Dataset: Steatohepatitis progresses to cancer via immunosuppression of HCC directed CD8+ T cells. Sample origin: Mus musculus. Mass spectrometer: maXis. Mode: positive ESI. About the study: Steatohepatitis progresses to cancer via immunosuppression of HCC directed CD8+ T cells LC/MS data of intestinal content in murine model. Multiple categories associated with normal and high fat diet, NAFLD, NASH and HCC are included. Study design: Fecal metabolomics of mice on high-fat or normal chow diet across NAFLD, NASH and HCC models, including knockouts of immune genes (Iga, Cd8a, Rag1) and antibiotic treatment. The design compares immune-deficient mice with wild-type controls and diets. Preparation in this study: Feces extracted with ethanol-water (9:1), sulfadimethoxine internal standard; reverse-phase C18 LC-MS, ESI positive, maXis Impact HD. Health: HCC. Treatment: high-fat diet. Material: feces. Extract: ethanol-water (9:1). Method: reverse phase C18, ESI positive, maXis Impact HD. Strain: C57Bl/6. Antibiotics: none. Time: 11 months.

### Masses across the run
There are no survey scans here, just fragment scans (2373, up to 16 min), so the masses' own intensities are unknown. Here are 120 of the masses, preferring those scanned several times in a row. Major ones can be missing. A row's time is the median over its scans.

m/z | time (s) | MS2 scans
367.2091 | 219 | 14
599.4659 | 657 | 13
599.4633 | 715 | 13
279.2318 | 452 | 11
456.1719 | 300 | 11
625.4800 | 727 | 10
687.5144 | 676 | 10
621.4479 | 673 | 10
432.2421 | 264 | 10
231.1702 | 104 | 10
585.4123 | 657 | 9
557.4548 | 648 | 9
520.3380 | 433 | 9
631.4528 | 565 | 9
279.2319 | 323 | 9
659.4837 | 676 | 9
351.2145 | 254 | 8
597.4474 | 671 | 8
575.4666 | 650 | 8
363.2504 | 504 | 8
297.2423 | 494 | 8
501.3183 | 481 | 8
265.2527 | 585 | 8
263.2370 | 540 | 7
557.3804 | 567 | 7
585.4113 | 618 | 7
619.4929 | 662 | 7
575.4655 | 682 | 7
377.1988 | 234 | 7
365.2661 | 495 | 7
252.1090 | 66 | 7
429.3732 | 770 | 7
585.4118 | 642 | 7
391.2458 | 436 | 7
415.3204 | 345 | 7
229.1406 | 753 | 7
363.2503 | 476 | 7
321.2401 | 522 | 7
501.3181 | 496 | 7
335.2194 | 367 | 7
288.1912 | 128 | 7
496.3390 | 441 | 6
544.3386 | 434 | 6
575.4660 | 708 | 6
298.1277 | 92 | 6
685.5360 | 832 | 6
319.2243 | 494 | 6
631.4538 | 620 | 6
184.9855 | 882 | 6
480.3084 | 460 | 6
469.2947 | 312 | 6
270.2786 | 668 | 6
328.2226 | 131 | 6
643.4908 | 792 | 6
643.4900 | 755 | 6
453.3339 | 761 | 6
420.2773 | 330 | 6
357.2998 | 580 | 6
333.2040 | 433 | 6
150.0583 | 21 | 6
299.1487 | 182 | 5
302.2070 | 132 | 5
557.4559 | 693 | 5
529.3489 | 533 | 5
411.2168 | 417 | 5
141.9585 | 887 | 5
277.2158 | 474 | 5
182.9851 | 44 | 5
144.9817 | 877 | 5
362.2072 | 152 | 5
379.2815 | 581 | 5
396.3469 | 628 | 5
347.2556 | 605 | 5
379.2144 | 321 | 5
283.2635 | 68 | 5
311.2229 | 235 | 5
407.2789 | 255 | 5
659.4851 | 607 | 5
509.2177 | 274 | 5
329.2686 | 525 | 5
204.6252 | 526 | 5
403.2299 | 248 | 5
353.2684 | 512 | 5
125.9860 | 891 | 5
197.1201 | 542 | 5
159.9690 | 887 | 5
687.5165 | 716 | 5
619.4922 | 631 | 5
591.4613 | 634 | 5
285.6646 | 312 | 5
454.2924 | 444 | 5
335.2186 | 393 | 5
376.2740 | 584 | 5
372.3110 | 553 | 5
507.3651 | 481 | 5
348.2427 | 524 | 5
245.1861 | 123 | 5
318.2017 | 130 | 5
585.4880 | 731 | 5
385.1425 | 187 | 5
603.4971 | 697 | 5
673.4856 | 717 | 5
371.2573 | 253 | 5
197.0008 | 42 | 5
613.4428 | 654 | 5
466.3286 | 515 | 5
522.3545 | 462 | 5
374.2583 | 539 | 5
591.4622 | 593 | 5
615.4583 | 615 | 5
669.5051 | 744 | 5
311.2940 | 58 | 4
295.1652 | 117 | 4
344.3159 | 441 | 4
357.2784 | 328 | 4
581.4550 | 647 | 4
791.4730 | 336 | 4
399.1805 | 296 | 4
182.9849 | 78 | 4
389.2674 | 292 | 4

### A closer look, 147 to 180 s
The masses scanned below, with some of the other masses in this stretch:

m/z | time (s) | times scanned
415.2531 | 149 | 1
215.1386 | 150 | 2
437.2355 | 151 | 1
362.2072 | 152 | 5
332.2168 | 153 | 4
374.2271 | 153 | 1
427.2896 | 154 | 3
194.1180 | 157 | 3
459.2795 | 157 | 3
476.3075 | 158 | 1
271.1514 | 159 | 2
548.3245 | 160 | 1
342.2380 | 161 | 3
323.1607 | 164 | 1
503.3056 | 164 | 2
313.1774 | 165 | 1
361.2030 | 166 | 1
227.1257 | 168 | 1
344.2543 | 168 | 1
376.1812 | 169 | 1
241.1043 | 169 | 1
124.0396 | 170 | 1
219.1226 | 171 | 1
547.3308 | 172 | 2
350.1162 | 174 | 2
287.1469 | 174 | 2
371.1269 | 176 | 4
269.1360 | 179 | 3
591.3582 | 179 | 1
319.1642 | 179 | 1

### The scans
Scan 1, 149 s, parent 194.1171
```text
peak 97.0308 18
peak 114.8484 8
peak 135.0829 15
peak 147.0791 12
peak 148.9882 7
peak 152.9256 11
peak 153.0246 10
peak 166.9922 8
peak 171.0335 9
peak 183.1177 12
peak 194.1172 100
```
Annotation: Tentative composition C11H16NO2+. This scan alone may not settle the call.

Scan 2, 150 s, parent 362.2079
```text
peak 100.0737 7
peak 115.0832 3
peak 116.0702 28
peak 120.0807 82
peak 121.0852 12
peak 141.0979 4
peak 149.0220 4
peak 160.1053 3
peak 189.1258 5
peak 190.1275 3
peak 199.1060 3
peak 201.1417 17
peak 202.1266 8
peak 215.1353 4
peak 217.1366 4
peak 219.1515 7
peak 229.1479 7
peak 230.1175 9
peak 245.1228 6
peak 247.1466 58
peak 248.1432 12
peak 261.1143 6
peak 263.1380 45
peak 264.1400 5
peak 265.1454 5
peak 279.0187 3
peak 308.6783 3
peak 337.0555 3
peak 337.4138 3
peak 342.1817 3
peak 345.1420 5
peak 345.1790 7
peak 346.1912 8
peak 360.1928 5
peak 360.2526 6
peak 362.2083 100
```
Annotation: Tentatively Val-Phe-Pro, CC(C)C(N)C(=O)NC(Cc1ccccc1)C(=O)N1CCCC1C(=O)O or a related isomer (C19H27N3O4, [M+H]+). (p = 0.51). Class: Carboxylic acids and derivatives.
Peak assignments:
  362.2083 C19H28N3O4+ precursor
  263.1380 C14H19N2O3+ loss of C5H9NO
  248.1432 C18H18N+
  230.1175 C14H16NO2+ loss of C5H12N2O2
  120.0807 C8H10N+
  116.0702 C5H10NO2+

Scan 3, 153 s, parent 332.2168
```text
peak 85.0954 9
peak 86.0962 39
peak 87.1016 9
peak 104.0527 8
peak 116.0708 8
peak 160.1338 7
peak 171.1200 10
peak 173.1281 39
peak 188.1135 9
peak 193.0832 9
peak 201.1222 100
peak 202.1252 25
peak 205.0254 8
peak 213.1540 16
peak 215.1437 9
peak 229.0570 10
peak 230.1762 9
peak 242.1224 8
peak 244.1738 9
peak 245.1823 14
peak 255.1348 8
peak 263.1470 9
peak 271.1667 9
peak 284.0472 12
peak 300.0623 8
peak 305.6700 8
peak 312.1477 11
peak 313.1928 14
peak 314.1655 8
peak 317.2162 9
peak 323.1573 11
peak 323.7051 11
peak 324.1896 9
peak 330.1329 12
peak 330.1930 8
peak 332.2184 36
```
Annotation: Likely formula C15H29N3O5 ([M+H]+, ion C15H30N3O5+). This scan alone may not settle the call. (p = 0.92).
Peak assignments:
  332.2184 C15H30N3O5+ precursor
  201.1222 C9H17N2O3+ loss of C6H13NO2
  173.1281 C8H17N2O2+ loss of C7H13NO3
  160.1338 C8H18NO2+ loss of C7H12N2O3
  116.0708 C5H10NO2+
  86.0962 C5H12N+

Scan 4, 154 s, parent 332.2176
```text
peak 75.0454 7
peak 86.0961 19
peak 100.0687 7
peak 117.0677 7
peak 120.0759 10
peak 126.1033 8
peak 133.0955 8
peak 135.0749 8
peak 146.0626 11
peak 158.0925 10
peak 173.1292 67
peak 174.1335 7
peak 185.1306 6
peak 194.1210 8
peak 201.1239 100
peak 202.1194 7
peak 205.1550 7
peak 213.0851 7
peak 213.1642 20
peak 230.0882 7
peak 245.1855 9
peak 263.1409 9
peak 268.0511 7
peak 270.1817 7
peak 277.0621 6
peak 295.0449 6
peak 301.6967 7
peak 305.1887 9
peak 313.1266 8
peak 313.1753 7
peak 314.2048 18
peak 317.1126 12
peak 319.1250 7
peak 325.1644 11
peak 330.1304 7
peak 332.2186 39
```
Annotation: Likely formula C15H29N3O5 ([M+H]+, ion C15H30N3O5+). (p = 0.73).
Peak assignments:
  332.2186 C15H30N3O5+ precursor
  270.1817 C13H24N3O3+ loss of C2H6O2
  245.1855 C12H25N2O3+ loss of C3H5NO2
  205.1550 C9H21N2O3+ loss of C6H9NO2
  201.1239 C9H17N2O3+ loss of C6H13NO2
  173.1292 C8H17N2O2+ loss of C7H13NO3
  158.0925 C6H12N3O2+ loss of C9H18O3
  126.1033 C6H12N3+
  120.0759 C3H10N3O2+
  86.0961 C5H12N+
Candidates for C15H29N3O5 [M+H]+, with the chance of each:
  Ser-Leu-Leu, CC(C)CC(NC(=O)C(CC(C)C)NC(=O)C(N)CO)C(=O)O, p=19%
  Ser-Ile-Ile, CCC(C)C(NC(=O)C(NC(=O)C(N)CO)C(C)CC)C(=O)O, p=9%
  Thr-Val-Leu, CC(C)CC(NC(=O)C(NC(=O)C(N)C(C)O)C(C)C)C(=O)O, p=9%
  Ser-Leu-Ile, CCC(C)C(NC(=O)C(CC(C)C)NC(=O)C(N)CO)C(=O)O, p=8%
  Ser-Ile-Leu, CCC(C)C(NC(=O)C(N)CO)C(=O)NC(CC(C)C)C(=O)O, p=7%
  other, p=48%

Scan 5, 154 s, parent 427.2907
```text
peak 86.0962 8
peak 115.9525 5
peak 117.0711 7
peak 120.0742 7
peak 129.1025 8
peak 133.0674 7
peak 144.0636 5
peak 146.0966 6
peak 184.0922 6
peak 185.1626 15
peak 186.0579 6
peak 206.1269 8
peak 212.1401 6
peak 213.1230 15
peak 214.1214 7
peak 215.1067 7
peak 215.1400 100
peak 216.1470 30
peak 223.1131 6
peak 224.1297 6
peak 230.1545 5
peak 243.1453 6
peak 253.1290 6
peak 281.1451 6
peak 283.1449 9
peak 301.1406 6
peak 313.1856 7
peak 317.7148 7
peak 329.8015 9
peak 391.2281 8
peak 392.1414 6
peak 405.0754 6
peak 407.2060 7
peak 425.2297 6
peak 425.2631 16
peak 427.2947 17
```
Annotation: Composition C21H39N4O5+; not identified further. This scan alone may not settle the call.

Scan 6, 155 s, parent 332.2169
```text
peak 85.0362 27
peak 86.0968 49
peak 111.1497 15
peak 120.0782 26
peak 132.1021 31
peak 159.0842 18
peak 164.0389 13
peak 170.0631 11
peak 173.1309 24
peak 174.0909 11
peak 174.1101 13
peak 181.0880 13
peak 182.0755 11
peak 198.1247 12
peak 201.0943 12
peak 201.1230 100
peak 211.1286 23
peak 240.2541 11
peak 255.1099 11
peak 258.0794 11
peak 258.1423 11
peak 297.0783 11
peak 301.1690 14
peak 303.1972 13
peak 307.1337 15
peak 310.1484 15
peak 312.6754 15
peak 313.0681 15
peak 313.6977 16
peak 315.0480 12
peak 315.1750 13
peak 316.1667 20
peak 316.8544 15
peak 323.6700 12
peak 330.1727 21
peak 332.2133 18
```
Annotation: Composition C15H30N3O5+; not identified further. This scan alone may not settle the call.

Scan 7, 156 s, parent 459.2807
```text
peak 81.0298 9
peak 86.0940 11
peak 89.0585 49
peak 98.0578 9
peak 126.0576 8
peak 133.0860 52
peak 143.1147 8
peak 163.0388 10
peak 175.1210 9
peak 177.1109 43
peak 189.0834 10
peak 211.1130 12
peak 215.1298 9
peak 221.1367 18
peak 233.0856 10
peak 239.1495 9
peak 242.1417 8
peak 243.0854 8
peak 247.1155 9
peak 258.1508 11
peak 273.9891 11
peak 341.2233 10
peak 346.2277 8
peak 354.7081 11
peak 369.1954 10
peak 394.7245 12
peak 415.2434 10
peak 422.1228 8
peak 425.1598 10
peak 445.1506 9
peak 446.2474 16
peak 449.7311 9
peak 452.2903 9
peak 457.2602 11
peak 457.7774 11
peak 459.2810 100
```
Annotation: [M+H]+ of C20H42O11; best candidate, uncertain: decaethylene glycol, OCCOCCOCCOCCOCCOCCOCCOCCOCCOCCO.

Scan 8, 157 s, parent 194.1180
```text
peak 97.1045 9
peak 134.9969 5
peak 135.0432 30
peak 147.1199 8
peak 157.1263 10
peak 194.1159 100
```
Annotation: Tentative composition C11H16NO2+. This scan alone may not settle the call.

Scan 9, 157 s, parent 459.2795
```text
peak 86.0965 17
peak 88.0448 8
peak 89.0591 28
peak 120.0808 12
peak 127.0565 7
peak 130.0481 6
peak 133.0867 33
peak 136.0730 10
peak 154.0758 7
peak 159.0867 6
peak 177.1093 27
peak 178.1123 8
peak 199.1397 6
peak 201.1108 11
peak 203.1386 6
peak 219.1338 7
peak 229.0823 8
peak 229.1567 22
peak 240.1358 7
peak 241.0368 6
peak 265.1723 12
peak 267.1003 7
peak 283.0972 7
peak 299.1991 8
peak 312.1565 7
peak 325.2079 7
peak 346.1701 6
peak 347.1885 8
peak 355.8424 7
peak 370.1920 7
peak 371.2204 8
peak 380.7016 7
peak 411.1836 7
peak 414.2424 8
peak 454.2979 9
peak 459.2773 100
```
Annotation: Fragments with one fitting formula: 120.0808 C8H10N+, 89.0591 C4H9O2+, 86.0965 C5H12N+.

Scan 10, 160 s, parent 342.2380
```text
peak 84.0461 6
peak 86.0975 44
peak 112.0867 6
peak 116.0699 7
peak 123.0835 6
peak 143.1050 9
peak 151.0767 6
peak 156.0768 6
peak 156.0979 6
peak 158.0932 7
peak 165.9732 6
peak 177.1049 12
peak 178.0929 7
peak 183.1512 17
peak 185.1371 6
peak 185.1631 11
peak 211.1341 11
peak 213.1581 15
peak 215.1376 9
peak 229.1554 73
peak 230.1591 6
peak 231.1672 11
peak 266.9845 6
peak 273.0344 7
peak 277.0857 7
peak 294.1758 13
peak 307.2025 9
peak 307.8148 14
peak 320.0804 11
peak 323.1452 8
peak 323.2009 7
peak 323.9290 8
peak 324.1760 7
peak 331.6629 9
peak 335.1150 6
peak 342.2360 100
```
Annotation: Fragments with one fitting formula: 156.0768 C6H10N3O2+, 116.0699 C5H10NO2+, 112.0867 C5H10N3+.

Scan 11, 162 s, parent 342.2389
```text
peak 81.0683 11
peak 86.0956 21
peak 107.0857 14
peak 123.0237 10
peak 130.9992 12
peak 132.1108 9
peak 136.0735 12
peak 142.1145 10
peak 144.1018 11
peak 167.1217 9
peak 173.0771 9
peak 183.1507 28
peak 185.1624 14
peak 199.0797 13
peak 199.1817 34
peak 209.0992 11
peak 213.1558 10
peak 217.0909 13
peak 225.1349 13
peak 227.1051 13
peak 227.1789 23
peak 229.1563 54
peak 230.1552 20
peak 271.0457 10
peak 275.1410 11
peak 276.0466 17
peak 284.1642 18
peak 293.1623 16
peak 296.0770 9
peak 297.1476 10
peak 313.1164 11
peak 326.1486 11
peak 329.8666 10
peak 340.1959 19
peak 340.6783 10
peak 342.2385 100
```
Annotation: Composition C17H32N3O4+; not identified further. This scan alone may not settle the call.

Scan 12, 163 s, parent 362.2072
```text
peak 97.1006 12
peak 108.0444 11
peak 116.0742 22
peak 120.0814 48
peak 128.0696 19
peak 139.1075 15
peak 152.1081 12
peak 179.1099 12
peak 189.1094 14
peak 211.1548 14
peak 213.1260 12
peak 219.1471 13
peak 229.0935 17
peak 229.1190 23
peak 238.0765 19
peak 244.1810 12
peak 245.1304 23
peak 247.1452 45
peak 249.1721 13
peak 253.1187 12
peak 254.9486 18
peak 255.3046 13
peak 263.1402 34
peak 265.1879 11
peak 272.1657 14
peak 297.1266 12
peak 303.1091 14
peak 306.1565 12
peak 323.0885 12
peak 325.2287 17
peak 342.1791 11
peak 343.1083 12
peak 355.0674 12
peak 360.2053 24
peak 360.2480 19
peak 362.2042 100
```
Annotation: Fragments with one fitting formula: 108.0444 C6H6NO+, 97.1006 C7H13+.

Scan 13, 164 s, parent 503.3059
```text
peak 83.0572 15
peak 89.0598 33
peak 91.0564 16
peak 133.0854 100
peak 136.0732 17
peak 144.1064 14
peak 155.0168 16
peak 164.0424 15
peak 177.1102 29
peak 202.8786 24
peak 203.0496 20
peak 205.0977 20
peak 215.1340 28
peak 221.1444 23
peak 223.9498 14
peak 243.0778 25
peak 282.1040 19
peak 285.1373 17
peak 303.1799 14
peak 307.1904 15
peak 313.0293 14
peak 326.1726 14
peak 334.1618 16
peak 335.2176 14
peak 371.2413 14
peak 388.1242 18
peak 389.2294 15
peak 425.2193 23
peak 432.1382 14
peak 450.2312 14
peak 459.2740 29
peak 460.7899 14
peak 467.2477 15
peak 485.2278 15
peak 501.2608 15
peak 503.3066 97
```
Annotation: Tentative composition C22H47O12+. This scan alone may not settle the call. Much of the strong signal is not assigned to this ion.

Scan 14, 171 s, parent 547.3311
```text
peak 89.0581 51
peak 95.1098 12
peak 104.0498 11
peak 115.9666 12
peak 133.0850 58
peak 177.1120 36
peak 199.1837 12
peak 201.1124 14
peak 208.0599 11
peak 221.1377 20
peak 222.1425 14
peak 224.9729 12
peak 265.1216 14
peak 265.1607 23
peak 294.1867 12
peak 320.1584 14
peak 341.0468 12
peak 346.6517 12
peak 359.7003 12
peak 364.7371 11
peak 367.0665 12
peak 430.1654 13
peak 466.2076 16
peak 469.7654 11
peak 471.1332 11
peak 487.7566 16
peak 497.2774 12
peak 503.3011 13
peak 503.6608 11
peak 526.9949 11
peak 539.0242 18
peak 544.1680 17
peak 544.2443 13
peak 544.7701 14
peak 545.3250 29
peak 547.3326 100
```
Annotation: Tentative composition C24H51O13+. The call may need more than this one scan. Much of the strong signal is not assigned to this ion.

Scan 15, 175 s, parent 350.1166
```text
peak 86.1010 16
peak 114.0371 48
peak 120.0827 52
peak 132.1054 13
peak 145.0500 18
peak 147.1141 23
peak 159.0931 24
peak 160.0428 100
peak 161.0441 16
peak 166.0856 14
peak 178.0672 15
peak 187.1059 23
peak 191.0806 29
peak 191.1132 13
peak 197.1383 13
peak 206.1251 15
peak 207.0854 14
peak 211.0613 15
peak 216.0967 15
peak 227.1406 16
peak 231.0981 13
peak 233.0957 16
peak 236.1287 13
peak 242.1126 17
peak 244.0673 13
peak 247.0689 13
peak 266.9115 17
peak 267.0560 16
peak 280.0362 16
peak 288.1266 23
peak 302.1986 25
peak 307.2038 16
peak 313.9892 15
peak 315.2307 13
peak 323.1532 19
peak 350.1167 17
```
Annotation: Tentatively Ampicillin, CC1(C)SC2C(NC(=O)C(N)c3ccccc3)C(=O)N2C1C(=O)O or a related isomer (C16H19N3O4S, [M+H]+).

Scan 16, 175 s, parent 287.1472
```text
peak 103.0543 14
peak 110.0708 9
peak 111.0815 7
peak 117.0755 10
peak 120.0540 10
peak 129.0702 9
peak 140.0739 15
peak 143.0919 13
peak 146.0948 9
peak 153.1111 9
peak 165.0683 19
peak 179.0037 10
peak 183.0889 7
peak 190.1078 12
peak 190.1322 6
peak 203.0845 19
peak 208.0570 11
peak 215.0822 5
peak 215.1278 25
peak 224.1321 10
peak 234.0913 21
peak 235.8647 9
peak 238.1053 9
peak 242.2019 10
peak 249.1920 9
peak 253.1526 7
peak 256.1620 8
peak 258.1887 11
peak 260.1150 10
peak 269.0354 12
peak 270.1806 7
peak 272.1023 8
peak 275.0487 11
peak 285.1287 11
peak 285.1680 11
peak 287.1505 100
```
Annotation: Fragments with one fitting formula: 110.0708 C5H8N3+, 103.0543 C8H7+.

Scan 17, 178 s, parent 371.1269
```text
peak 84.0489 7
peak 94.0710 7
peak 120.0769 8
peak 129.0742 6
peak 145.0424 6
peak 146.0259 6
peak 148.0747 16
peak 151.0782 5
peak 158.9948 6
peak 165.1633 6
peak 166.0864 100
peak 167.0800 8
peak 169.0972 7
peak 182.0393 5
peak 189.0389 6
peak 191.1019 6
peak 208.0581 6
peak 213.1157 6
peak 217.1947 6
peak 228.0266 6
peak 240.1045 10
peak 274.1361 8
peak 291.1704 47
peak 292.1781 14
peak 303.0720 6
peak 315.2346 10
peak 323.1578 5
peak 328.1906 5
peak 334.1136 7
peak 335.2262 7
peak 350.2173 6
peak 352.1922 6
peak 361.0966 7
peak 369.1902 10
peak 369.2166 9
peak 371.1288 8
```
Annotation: Tentative composition C16H23N2O6S+. (p = 0.61).
Peak assignments:
  371.1288 C16H23N2O6S+ precursor
  291.1704 C16H23N2O3+ loss of SO3
  240.1045 C12H18NO2S+ loss of C4H5NO4
  191.1019 C7H15N2O4+ loss of C9H8O2S
  189.0389 C7H9O6+ loss of C9H14N2S
  169.0972 C8H13N2O2+
  166.0864 C9H12NO2+
  165.1633 C12H21+
  158.9948 C2H7O6S+
  151.0782 C6H15O2S+
  148.0747 C9H10NO+
  146.0259 C5H8NO2S+
  145.0424 C5H9N2OS+

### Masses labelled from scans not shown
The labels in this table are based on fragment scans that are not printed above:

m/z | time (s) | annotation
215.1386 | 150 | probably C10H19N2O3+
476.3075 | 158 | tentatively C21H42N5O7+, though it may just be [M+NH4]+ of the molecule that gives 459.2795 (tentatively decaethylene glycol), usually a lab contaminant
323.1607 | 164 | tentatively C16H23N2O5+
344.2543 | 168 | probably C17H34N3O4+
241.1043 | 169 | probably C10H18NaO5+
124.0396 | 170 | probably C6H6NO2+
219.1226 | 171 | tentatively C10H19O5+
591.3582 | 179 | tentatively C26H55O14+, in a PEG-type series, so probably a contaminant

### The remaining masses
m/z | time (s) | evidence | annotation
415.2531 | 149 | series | probably a PEG-type polymer or detergent, in a series 44.026 Da apart in neutral mass
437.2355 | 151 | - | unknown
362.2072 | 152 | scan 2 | tentatively Val-Phe-Pro or an isomer, C19H27N3O4 [M+H]+
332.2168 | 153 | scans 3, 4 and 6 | probably C15H29N3O5 [M+H]+
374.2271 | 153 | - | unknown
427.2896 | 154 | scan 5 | probably C21H39N4O5+
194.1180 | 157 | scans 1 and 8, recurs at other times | tentatively C11H16NO2+ (perhaps background, or a peak's tail)
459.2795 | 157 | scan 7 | tentatively decaethylene glycol, C20H42O11 [M+H]+, usually a lab contaminant
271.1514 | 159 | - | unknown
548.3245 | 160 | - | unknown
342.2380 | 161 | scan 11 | probably C17H32N3O4+
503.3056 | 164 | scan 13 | tentatively C22H47O12+ (the spectrum may be mixed), in a PEG-type series, so probably a contaminant
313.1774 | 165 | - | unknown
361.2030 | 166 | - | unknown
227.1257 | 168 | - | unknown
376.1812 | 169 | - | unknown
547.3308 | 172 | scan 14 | tentatively C24H51O13+ (the spectrum may be mixed), in a PEG-type series, so probably a contaminant
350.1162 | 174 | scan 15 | tentatively Ampicillin or an isomer, C16H19N3O4S [M+H]+
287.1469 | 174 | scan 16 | unknown
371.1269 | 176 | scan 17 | tentatively C16H23N2O6S+
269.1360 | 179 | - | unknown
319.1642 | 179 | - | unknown